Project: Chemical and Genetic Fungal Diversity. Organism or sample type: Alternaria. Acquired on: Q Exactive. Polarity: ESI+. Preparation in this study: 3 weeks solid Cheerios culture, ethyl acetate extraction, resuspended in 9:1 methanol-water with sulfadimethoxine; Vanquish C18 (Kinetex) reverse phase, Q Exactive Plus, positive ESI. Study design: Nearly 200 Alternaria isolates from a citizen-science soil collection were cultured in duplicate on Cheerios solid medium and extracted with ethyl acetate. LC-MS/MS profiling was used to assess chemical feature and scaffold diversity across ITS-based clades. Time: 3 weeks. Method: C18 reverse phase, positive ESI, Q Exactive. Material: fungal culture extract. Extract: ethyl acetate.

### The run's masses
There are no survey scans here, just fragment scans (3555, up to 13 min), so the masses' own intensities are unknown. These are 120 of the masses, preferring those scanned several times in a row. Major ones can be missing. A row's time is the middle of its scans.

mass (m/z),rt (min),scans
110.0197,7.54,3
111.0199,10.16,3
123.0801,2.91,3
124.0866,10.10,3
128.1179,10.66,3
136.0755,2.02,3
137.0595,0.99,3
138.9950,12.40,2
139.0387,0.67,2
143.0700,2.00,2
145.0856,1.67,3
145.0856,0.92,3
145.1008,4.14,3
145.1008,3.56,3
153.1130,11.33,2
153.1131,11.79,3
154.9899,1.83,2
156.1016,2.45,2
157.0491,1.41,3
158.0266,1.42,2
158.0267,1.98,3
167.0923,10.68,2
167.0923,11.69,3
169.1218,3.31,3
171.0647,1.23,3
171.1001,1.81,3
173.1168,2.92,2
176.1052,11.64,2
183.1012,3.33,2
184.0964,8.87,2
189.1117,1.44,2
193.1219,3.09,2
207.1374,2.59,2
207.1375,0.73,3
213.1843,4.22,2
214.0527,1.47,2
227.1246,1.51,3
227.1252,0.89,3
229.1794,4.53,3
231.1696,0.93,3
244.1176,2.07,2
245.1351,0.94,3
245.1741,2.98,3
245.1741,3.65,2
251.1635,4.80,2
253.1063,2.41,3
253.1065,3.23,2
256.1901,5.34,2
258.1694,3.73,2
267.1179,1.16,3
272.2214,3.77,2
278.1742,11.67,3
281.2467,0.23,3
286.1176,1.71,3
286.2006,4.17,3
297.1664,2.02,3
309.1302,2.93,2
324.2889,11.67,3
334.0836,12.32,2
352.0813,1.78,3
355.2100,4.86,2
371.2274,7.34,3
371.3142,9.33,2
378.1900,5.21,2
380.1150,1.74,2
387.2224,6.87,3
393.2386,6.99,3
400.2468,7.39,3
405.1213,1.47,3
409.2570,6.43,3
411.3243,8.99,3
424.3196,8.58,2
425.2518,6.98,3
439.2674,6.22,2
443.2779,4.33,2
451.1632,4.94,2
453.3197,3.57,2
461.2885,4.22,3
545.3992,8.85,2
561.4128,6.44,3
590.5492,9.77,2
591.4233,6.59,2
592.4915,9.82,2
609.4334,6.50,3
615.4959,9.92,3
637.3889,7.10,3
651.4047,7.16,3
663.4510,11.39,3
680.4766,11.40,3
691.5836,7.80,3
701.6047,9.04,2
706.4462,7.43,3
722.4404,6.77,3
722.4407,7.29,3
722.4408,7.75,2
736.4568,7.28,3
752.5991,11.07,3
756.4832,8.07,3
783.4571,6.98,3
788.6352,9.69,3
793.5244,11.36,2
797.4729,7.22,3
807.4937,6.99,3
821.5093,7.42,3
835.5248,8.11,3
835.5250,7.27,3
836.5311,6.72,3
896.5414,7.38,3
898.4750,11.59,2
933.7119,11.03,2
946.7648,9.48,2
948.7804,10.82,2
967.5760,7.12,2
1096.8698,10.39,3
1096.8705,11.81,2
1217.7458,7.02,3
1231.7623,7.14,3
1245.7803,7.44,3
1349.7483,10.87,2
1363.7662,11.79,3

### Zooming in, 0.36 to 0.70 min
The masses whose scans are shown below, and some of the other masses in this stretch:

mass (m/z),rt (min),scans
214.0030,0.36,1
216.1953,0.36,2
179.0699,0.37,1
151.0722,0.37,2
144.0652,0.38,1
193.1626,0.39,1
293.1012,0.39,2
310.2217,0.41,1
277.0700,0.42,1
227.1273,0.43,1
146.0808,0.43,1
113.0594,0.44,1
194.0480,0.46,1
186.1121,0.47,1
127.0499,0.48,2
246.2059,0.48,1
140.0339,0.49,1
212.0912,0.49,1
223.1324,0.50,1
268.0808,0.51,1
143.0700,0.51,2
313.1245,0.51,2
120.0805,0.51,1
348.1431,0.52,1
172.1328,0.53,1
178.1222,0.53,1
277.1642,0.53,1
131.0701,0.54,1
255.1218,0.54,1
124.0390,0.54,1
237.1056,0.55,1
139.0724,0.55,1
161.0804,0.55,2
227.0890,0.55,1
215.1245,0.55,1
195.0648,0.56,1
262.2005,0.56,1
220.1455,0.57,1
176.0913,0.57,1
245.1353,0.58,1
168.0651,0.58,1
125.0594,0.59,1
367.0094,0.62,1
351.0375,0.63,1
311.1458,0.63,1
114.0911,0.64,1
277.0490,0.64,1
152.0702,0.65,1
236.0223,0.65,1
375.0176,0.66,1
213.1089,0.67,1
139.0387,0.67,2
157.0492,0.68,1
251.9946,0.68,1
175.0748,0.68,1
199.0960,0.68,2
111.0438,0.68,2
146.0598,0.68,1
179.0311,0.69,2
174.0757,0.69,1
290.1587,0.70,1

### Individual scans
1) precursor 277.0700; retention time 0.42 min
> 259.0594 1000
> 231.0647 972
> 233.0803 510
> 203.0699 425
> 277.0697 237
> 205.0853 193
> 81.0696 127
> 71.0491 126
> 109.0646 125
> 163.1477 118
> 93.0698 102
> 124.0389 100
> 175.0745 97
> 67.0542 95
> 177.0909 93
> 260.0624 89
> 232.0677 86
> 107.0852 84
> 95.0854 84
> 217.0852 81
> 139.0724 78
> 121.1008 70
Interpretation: C14H13O6+; most likely C14H12O6 as [M+H]+. No structure assigned. Estimated probability 0.94.
Peak formulas, by exact mass:
- 277.0697 C14H13O6+ (precursor)
- 259.0594 C14H11O5+
- 233.0803 C13H13O4+
- 231.0647 C13H11O4+
- 205.0853 C12H13O3+
- 203.0699 C12H11O3+
- 177.0909 C11H13O2+
- 175.0745 C11H11O2+
- 109.0646 C7H9O+
- 93.0698 C7H9+
- 81.0696 C6H9+
- 71.0491 C4H7O+
- 67.0542 C5H7+

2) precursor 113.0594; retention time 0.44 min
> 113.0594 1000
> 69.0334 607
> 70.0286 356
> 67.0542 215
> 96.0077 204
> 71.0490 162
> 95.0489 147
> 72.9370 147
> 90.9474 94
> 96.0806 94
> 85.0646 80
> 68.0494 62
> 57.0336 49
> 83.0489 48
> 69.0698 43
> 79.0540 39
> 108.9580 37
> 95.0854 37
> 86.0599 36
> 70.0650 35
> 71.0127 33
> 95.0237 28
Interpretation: Composition C6H9O2+; not identified further. Estimated probability 1.00.
Candidates for C6H10O3 [M+H-H2O]+, with the chance of each:
- (Hydroxyethyl)methacrylate, C=C(C)C(=O)OCCO 14%
- something else 86%
Peak formulas, by exact mass:
- 113.0594 C6H9O2+ (precursor)
- 95.0489 C6H7O+
- 85.0646 C5H9O+
- 83.0489 C5H7O+
- 71.0490 C4H7O+
- 71.0127 C3H3O2+
- 69.0698 C5H9+
- 69.0334 C4H5O+
- 67.0542 C5H7+
- 57.0336 C3H5O+

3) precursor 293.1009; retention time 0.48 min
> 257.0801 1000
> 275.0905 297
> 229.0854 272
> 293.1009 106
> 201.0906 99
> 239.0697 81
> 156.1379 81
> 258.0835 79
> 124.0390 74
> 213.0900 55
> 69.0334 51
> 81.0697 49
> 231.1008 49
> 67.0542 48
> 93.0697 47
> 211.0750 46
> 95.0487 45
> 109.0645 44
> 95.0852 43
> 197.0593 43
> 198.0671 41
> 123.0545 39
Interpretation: Formula C15H16O6, ion [M+H]+. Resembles Altenuene (COc1cc(O)c2c(c1)C1=CC(O)C(O)CC1(C)OC2=O) but not peak for peak; possibly an isomer. (Organoheterocyclic compounds > Benzopyrans).
Peak formulas, by exact mass:
- 293.1009 C15H17O6+ (precursor)
- 275.0905 C15H15O5+
- 257.0801 C15H13O4+
- 239.0697 C15H11O3+
- 231.1008 C14H15O3+
- 229.0854 C14H13O3+
- 213.0900 C14H13O2+
- 211.0750 C14H11O2+
- 201.0906 C13H13O2+
- 69.0334 C4H5O+

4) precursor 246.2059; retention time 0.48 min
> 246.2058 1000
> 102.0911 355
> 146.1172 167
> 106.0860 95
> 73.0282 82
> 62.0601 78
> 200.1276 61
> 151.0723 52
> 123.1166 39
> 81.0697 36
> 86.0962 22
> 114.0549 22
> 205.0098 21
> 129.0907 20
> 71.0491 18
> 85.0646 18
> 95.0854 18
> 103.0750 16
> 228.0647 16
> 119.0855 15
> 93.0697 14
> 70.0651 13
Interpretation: Composition C13H28NO3+; not identified further. Estimated probability 0.94.
Peak formulas, by exact mass:
- 246.2058 C13H28NO3+ (precursor)
- 146.1172 C7H16NO2+
- 129.0907 C7H13O2+
- 123.1166 C9H15+
- 119.0855 C9H11+
- 114.0549 C5H8NO2+
- 106.0860 C4H12NO2+
- 103.0750 C5H11O2+
- 102.0911 C5H12NO+
- 95.0854 C7H11+
- 86.0962 C5H12N+
- 85.0646 C5H9O+
- 81.0697 C6H9+
- 73.0282 C3H5O2+
- 71.0491 C4H7O+
- 62.0601 C2H8NO+

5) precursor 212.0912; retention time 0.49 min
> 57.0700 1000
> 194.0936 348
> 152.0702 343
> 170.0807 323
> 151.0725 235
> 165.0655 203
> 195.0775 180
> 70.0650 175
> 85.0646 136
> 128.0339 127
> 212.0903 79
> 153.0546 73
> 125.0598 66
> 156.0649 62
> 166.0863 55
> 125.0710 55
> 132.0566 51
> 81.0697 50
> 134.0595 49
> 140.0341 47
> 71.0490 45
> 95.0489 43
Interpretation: Composition C10H14NO4+; not identified further. Estimated probability 0.99.
Peak formulas, by exact mass:
- 212.0903 C10H14NO4+ (precursor)
- 170.0807 C8H12NO3+
- 166.0863 C9H12NO2+
- 156.0649 C7H10NO3+
- 153.0546 C8H9O3+
- 152.0702 C8H10NO2+
- 140.0341 C6H6NO3+
- 134.0595 C8H8NO+
- 128.0339 C5H6NO3+
- 125.0598 C7H9O2+
- 95.0489 C6H7O+
- 85.0646 C5H9O+
- 81.0697 C6H9+
- 71.0490 C4H7O+
- 70.0650 C4H8N+
- 57.0700 C4H9+

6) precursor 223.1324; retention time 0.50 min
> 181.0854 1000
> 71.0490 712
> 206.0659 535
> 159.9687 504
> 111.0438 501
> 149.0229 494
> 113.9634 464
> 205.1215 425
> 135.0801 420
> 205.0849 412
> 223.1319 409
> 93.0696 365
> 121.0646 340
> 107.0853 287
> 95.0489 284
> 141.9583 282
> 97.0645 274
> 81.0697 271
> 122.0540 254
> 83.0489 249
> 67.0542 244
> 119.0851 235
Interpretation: Composition C13H19O3+; not identified further. Estimated probability 0.99.
Peak formulas, by exact mass:
- 223.1319 C13H19O3+ (precursor)
- 205.1215 C13H17O2+
- 181.0854 C10H13O3+
- 135.0801 C9H11O+
- 121.0646 C8H9O+
- 119.0851 C9H11+
- 111.0438 C6H7O2+
- 107.0853 C8H11+
- 97.0645 C6H9O+
- 95.0489 C6H7O+
- 93.0696 C7H9+
- 83.0489 C5H7O+
- 81.0697 C6H9+
- 71.0490 C4H7O+
- 67.0542 C5H7+

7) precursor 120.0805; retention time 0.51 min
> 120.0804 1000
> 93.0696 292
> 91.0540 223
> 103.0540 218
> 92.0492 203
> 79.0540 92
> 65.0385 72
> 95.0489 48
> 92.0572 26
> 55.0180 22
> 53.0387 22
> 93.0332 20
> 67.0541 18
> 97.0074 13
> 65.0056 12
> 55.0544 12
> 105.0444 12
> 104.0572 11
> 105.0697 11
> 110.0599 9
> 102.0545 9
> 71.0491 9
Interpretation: Composition C8H10N+; not identified further. Estimated probability 1.00.
Peak formulas, by exact mass:
- 120.0804 C8H10N+ (precursor)
- 103.0540 C8H7+
- 93.0696 C7H9+
- 92.0492 C6H6N+
- 91.0540 C7H7+
- 79.0540 C6H7+
- 67.0541 C5H7+
- 65.0385 C5H5+
- 55.0544 C4H7+
- 53.0387 C4H5+

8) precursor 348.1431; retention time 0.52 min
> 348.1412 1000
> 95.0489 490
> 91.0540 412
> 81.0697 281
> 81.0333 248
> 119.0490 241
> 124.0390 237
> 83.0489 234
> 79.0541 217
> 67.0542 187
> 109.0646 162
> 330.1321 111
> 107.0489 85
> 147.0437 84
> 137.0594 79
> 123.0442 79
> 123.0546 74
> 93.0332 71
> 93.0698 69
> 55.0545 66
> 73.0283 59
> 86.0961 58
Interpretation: Composition C18H22NO6+; not identified further. Estimated probability 0.96.
Peak formulas, by exact mass:
- 348.1412 C18H22NO6+ (precursor)
- 330.1321 C18H20NO5+
- 147.0437 C9H7O2+
- 137.0594 C8H9O2+
- 124.0390 C6H6NO2+
- 123.0442 C7H7O2+
- 119.0490 C8H7O+
- 109.0646 C7H9O+
- 107.0489 C7H7O+
- 95.0489 C6H7O+
- 93.0698 C7H9+
- 93.0332 C6H5O+
- 91.0540 C7H7+
- 86.0961 C5H12N+
- 83.0489 C5H7O+
- 81.0697 C6H9+
- 81.0333 C5H5O+
- 79.0541 C6H7+
- 73.0283 C3H5O2+
- 67.0542 C5H7+
- 55.0545 C4H7+

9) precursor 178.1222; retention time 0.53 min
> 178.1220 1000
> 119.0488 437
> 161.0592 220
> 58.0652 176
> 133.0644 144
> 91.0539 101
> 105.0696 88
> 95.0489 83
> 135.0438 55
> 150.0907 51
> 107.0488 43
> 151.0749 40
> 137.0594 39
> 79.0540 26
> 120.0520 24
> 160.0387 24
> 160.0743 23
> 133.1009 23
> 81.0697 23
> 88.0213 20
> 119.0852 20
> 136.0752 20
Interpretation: Composition C11H16NO+; not identified further. Estimated probability 0.96.
Candidates for C11H16NO [M]+, with the chance of each:
- (2-formylphenyl)methyl-trimethylazanium, C[N+](C)(C)Cc1ccccc1C=O 25%
- trimethyl(phenacyl)azanium, C[N+](C)(C)CC(=O)c1ccccc1 4%
- (3-formylphenyl)methyl-trimethylazanium, C[N+](C)(C)Cc1cccc(C=O)c1 3%
- something else 68%
Peak formulas, by exact mass:
- 178.1220 C11H16NO+ (precursor)
- 150.0907 C9H12NO+
- 136.0752 C8H10NO+
- 133.1009 C10H13+
- 133.0644 C9H9O+
- 119.0852 C9H11+
- 119.0488 C8H7O+
- 107.0488 C7H7O+
- 105.0696 C8H9+
- 95.0489 C6H7O+
- 91.0539 C7H7+
- 81.0697 C6H9+
- 79.0540 C6H7+
- 58.0652 C3H8N+

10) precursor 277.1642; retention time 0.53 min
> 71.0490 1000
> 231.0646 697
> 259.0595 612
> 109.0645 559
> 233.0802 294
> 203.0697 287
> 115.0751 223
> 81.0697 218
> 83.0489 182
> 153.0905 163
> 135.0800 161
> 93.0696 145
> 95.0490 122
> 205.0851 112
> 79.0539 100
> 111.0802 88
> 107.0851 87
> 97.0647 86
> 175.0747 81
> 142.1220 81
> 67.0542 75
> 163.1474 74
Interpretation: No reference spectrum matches. No confident formula. By mass alone: 115.0751 C6H11O2+, 111.0802 C7H11O+, 97.0647 C6H9O+, 83.0489 C5H7O+, 81.0697 C6H9+, 71.0490 C4H7O+, 67.0542 C5H7+.

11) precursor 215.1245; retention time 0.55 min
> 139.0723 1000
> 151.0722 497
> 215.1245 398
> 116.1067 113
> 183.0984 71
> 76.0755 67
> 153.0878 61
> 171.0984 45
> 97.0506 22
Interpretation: Tentatively 2-N,4-N-bis(methoxymethyl)-1,3,5-triazine-2,4,6-triamine, COCNc1nc(N)nc(NCOC)n1 (C7H14N6O2, [M+H]+). Estimated probability 0.67.
Candidates for C7H14N6O2 [M+H]+, with the chance of each:
- 2-N,4-N-bis(methoxymethyl)-1,3,5-triazine-2,4,6-triamine, COCNc1nc(N)nc(NCOC)n1 67%
- 2-N,2-N-bis(methoxymethyl)-1,3,5-triazine-2,4,6-triamine, COCN(COC)c1nc(N)nc(N)n1 10%
- something else 23%
Peak formulas, by exact mass:
- 215.1245 C7H15N6O2+ (precursor)
- 183.0984 C6H11N6O+
- 76.0755 C3H10NO+

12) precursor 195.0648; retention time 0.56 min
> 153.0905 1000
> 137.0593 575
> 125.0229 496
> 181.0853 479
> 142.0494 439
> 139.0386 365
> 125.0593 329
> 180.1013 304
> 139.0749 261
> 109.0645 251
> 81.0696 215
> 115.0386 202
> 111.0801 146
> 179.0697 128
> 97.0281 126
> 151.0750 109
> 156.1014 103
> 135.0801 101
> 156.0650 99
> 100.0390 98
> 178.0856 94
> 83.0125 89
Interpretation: C10H11O4+; most likely C10H10O4 as [M+H]+. No structure assigned. Estimated probability 0.80.
Peak formulas, by exact mass:
- 151.0750 C9H11O2+
- 139.0749 C8H11O2+
- 139.0386 C7H7O3+
- 137.0593 C8H9O2+
- 125.0593 C7H9O2+
- 125.0229 C6H5O3+
- 115.0386 C5H7O3+
- 111.0801 C7H11O+
- 109.0645 C7H9O+
- 97.0281 C5H5O2+
- 83.0125 C4H3O2+
- 81.0696 C6H9+

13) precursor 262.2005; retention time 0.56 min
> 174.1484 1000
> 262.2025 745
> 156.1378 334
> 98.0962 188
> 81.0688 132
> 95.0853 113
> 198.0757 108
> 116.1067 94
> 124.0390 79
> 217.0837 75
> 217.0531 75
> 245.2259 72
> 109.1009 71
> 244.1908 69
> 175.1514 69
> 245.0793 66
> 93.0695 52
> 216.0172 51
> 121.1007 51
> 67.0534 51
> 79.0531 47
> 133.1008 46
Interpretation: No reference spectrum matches. Candidate ion formulas, none certain: C13H28NO4+ 0.85. Under C13H28NO4+: fragments: 244.1908 C13H26NO3+, 174.1484 C9H20NO2+, 156.1378 C9H18NO+, 133.1008 C10H13+, 116.1067 C6H14NO+, 109.1009 C8H13+, 98.0962 C6H12N+, 95.0853 C7H11+, 93.0695 C7H9+, 81.0688 C6H9+, 79.0531 C6H7+, 67.0534 C5H7+.

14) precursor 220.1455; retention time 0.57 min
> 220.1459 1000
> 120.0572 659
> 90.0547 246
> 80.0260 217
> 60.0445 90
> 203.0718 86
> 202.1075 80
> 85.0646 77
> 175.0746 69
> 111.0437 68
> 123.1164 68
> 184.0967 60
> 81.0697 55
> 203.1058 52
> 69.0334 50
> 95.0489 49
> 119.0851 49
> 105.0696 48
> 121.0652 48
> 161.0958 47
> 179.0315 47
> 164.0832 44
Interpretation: C11H23ClNO+; most likely C11H22ClNO as [M+H]+. No structure assigned. A better scan would help confirm this. Estimated probability 0.78.
Candidates for C11H22ClNO [M+H]+, with the chance of each:
- CC1(C)CC(O)CC(C)(C)N1CCCl (in silico) 15%
- something else 85%
Peak formulas, by exact mass:
- 220.1459 C11H23ClNO+ (precursor)
- 164.0832 C7H15ClNO+
- 123.1164 C9H15+
- 120.0572 C5H11ClN+
- 85.0646 C5H9O+
- 81.0697 C6H9+
- 80.0260 C2H7ClN+
- 69.0334 C4H5O+
- 60.0445 C2H6NO+

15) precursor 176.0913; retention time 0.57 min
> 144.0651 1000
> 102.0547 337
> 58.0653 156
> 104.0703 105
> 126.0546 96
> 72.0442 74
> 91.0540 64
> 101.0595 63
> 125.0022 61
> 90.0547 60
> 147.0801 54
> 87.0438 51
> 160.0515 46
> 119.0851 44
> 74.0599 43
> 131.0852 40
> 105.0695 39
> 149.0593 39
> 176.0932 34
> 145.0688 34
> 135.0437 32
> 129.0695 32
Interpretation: C7H14NO4+; most likely C7H13NO4 as [M+H]+. No structure assigned. Estimated probability 0.91.
Peak formulas, by exact mass:
- 176.0932 C7H14NO4+ (precursor)
- 144.0651 C6H10NO3+
- 126.0546 C6H8NO2+
- 104.0703 C4H10NO2+
- 102.0547 C4H8NO2+
- 101.0595 C5H9O2+
- 90.0547 C3H8NO2+
- 87.0438 C4H7O2+
- 74.0599 C3H8NO+
- 72.0442 C3H6NO+
- 58.0653 C3H8N+

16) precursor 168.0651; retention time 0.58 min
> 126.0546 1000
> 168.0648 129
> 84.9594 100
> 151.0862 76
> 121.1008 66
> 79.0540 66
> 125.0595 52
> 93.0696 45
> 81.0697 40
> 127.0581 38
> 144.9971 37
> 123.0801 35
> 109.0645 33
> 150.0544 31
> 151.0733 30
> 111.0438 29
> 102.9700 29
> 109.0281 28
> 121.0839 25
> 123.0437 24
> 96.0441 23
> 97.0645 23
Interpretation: C8H10NO3+; most likely C8H9NO3 as [M+H]+. No structure assigned. Estimated probability 0.84.
Peak formulas, by exact mass:
- 168.0648 C8H10NO3+ (precursor)
- 126.0546 C6H8NO2+
- 125.0595 C7H9O2+
- 93.0696 C7H9+
- 81.0697 C6H9+
- 79.0540 C6H7+

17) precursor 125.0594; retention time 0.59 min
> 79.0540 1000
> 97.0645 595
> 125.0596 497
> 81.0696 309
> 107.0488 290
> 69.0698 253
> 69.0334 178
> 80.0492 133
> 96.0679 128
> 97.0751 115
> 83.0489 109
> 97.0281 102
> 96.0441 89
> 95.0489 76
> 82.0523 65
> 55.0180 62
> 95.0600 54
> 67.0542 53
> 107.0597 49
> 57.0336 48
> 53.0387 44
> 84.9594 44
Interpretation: Composition C7H9O2+; not identified further. Estimated probability 1.00.
Peak formulas, by exact mass:
- 125.0596 C7H9O2+ (precursor)
- 107.0488 C7H7O+
- 97.0645 C6H9O+
- 97.0281 C5H5O2+
- 95.0489 C6H7O+
- 83.0489 C5H7O+
- 81.0696 C6H9+
- 79.0540 C6H7+
- 69.0698 C5H9+
- 69.0334 C4H5O+
- 67.0542 C5H7+
- 57.0336 C3H5O+
- 55.0180 C3H3O+
- 53.0387 C4H5+

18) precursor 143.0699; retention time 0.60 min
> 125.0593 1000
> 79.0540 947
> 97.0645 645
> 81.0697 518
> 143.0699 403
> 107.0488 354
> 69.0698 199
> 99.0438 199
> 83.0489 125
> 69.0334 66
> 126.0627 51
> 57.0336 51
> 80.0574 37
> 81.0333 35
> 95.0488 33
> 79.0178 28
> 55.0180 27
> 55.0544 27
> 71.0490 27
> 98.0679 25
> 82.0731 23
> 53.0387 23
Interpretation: Composition C7H11O3+; not identified further. Estimated probability 1.00.
Peak formulas, by exact mass:
- 143.0699 C7H11O3+ (precursor)
- 125.0593 C7H9O2+
- 107.0488 C7H7O+
- 99.0438 C5H7O2+
- 97.0645 C6H9O+
- 83.0489 C5H7O+
- 81.0697 C6H9+
- 79.0540 C6H7+
- 69.0698 C5H9+
- 69.0334 C4H5O+
- 57.0336 C3H5O+

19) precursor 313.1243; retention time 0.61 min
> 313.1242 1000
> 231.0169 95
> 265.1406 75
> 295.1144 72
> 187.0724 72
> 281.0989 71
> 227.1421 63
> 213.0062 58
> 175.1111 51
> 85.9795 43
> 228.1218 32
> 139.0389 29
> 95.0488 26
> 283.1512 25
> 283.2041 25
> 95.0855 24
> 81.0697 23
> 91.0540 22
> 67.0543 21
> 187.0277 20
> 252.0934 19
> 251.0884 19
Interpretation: Ion formula probably C13H22NaO7+.

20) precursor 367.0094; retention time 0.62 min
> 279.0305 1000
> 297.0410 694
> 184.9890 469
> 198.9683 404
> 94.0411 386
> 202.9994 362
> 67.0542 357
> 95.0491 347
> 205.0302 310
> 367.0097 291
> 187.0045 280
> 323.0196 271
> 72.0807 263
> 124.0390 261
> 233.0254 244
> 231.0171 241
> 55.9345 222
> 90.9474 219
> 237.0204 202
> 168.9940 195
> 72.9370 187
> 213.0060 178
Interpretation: Probably not a sample metabolite as such: iron adduct ion, FeC14H15O8+. Estimated probability 0.76.

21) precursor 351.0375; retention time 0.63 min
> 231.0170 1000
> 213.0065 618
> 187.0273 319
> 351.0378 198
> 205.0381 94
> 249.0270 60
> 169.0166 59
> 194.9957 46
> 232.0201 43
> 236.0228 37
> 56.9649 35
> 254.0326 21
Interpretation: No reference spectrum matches. Candidate ion formulas, none certain: C12H17O8P2+ 0.17.

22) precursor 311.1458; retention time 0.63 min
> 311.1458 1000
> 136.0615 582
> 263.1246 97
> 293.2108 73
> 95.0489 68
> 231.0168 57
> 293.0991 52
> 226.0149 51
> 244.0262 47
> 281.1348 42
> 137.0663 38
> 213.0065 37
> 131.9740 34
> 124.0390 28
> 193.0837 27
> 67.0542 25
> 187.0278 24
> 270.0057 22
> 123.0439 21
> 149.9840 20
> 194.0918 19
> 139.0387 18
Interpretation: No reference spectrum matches. No confident formula. By mass alone: 136.0615 C5H6N5+, 95.0489 C6H7O+. Often a marker: 136.0615 (protonated adenine); isomers are possible.

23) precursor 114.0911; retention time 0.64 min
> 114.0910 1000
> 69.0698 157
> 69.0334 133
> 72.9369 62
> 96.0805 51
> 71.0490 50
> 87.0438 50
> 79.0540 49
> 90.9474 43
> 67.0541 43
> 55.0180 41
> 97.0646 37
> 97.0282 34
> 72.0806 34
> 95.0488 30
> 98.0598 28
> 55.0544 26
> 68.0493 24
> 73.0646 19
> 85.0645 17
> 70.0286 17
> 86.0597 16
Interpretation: Composition C6H12NO+; not identified further. Estimated probability 1.00.
Peak formulas, by exact mass:
- 114.0910 C6H12NO+ (precursor)
- 98.0598 C5H8NO+
- 97.0646 C6H9O+
- 96.0805 C6H10N+
- 86.0597 C4H8NO+
- 85.0645 C5H9O+
- 79.0540 C6H7+
- 73.0646 C4H9O+
- 72.0806 C4H10N+
- 71.0490 C4H7O+
- 70.0286 C3H4NO+
- 69.0698 C5H9+
- 69.0334 C4H5O+
- 68.0493 C4H6N+
- 67.0541 C5H7+
- 55.0544 C4H7+
- 55.0180 C3H3O+

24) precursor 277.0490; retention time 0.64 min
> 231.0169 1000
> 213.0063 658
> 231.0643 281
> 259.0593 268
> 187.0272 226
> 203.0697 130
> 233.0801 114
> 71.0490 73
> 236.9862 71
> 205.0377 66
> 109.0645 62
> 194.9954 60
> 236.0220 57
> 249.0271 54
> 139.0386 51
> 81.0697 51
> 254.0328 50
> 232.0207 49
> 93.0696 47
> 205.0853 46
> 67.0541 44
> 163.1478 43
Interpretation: Likely metal adduct ion. Estimated probability 0.54.

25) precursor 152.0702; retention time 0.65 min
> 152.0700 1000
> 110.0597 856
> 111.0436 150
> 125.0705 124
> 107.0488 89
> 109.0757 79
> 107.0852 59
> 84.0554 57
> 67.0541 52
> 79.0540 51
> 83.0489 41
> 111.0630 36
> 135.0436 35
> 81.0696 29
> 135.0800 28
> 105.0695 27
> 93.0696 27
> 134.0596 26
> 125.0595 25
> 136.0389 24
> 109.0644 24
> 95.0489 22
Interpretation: Tentatively Acetaminophen, CC(=O)Nc1ccc(O)cc1 (C8H9NO2, [M+H]+). Estimated probability 0.61.
Candidates for C8H9NO2 [M+H]+, with the chance of each:
- Acetaminophen, CC(=O)Nc1ccc(O)cc1 61%
- 3-Acetamidophenol, CC(=O)Nc1cccc(O)c1 11%
- 1-(3-amino-4-hydroxyphenyl)ethanone, CC(=O)c1ccc(O)c(N)c1 4%
- something else 24%
Peak formulas, by exact mass:
- 152.0700 C8H10NO2+ (precursor)
- 135.0436 C8H7O2+
- 111.0436 C6H7O2+
- 110.0597 C6H8NO+
- 107.0488 C7H7O+
- 83.0489 C5H7O+
- 79.0540 C6H7+
- 67.0541 C5H7+

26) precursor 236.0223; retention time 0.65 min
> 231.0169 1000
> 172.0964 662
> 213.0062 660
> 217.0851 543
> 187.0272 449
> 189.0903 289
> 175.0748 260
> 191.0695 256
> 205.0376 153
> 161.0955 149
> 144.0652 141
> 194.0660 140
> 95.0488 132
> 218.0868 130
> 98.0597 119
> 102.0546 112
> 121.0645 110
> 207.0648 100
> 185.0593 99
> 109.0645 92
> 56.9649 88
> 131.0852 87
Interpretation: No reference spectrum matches. No confident formula. By mass alone: 144.0652 C6H10NO3+, 102.0546 C4H8NO2+, 98.0597 C5H8NO+, 95.0488 C6H7O+.

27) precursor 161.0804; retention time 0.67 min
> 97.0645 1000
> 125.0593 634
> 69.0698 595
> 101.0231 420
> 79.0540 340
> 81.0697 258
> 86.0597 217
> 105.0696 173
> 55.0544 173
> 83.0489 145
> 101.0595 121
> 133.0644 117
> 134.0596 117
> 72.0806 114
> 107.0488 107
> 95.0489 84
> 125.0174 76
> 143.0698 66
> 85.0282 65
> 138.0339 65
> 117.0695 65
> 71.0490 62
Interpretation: C7H13O4+; most likely C7H12O4 as [M+H]+. No structure assigned. Estimated probability 0.94.
Peak formulas, by exact mass:
- 143.0698 C7H11O3+
- 125.0593 C7H9O2+
- 107.0488 C7H7O+
- 101.0595 C5H9O2+
- 101.0231 C4H5O3+
- 97.0645 C6H9O+
- 95.0489 C6H7O+
- 85.0282 C4H5O2+
- 83.0489 C5H7O+
- 81.0697 C6H9+
- 79.0540 C6H7+
- 71.0490 C4H7O+
- 69.0698 C5H9+
- 55.0544 C4H7+

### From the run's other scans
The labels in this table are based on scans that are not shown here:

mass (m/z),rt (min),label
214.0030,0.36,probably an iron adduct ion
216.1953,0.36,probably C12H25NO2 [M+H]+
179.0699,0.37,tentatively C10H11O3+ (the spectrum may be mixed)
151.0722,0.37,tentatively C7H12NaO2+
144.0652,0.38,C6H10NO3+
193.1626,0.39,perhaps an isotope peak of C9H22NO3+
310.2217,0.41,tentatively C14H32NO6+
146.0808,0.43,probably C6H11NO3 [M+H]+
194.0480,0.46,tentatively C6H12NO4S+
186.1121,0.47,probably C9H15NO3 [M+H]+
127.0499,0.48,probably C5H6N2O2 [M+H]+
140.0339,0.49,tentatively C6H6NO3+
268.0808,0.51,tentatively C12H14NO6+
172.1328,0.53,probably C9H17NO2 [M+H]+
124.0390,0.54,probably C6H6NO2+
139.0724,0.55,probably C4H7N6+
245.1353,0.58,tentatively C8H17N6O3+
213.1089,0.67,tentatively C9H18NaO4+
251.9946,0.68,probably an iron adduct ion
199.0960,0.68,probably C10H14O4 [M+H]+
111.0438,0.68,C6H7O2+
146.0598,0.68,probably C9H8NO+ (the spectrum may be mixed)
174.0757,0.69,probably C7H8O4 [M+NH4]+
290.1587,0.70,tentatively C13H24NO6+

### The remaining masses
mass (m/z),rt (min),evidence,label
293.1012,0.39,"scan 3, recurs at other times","tentatively Altenuene or an isomer, C15H16O6 [M+H]+ (perhaps background, or a peak's tail)"
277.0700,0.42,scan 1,probably C14H12O6 [M+H]+
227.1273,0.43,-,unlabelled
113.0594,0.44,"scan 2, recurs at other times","C6H9O2+ (perhaps background, or a peak's tail)"
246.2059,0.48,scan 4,C13H28NO3+
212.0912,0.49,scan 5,C10H14NO4+
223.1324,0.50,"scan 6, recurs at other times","C13H19O3+ (perhaps background, or a peak's tail)"
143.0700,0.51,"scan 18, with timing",probably [M+H-H2O]+ of the molecule that gives 161.0804 (C7H12O4)
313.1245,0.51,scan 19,tentatively C13H22NaO7+
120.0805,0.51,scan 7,C8H10N+
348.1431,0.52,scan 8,C18H22NO6+
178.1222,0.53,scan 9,C11H16NO+
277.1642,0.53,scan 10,unlabelled
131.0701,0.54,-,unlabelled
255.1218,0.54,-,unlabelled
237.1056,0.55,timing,"probably [M+Na]+ of the molecule that gives 215.1245 (C7H14N6O2), usually a lab contaminant"
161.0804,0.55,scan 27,probably C7H12O4 [M+H]+
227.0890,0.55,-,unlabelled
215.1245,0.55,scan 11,"tentatively 2-N,4-N-bis(methoxymethyl)-1,3,5-triazine-2,4,6-triamine, C7H14N6O2 [M+H]+, usually a lab contaminant"
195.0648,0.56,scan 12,probably C10H10O4 [M+H]+
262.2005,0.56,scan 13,unlabelled
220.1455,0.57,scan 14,probably C11H22ClNO [M+H]+
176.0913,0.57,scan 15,probably C7H13NO4 [M+H]+
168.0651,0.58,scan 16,probably C8H9NO3 [M+H]+
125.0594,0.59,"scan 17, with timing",probably [M+H-2H2O]+ of the molecule that gives 161.0804 (C7H12O4)
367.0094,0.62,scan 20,probably an iron adduct ion
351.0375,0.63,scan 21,unlabelled
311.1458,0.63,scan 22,unlabelled
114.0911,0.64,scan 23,C6H12NO+
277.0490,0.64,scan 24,probably a metal adduct ion
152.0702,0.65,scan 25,"tentatively Acetaminophen, C8H9NO2 [M+H]+"
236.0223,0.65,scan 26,unlabelled
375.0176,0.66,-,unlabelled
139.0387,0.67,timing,probably [M+H-H2O]+ of the molecule that gives 174.0757 (C7H8O4)
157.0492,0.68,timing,probably [M+H]+ of the molecule that gives 174.0757 (C7H8O4)
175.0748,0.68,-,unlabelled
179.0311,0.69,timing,probably [M+Na]+ of the molecule that gives 174.0757 (C7H8O4)

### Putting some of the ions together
- At 0.55 min, 3 masses probably come from one molecule, C7H12O4: 161.0804 [M+H]+, 143.0700 [M+H-H2O]+ and 125.0594 [M+H-2H2O]+.
- At 0.55 min, 2 masses probably come from one molecule, tentatively 2-N,4-N-bis(methoxymethyl)-1,3,5-triazine-2,4,6-triamine (C7H14N6O2), usually a lab contaminant: 215.1245 [M+H]+ and 237.1056 [M+Na]+.
- At 0.69 min, 4 masses probably come from one molecule, C7H8O4: 174.0757 [M+NH4]+, 157.0492 [M+H]+, 179.0311 [M+Na]+ and 139.0387 [M+H-H2O]+.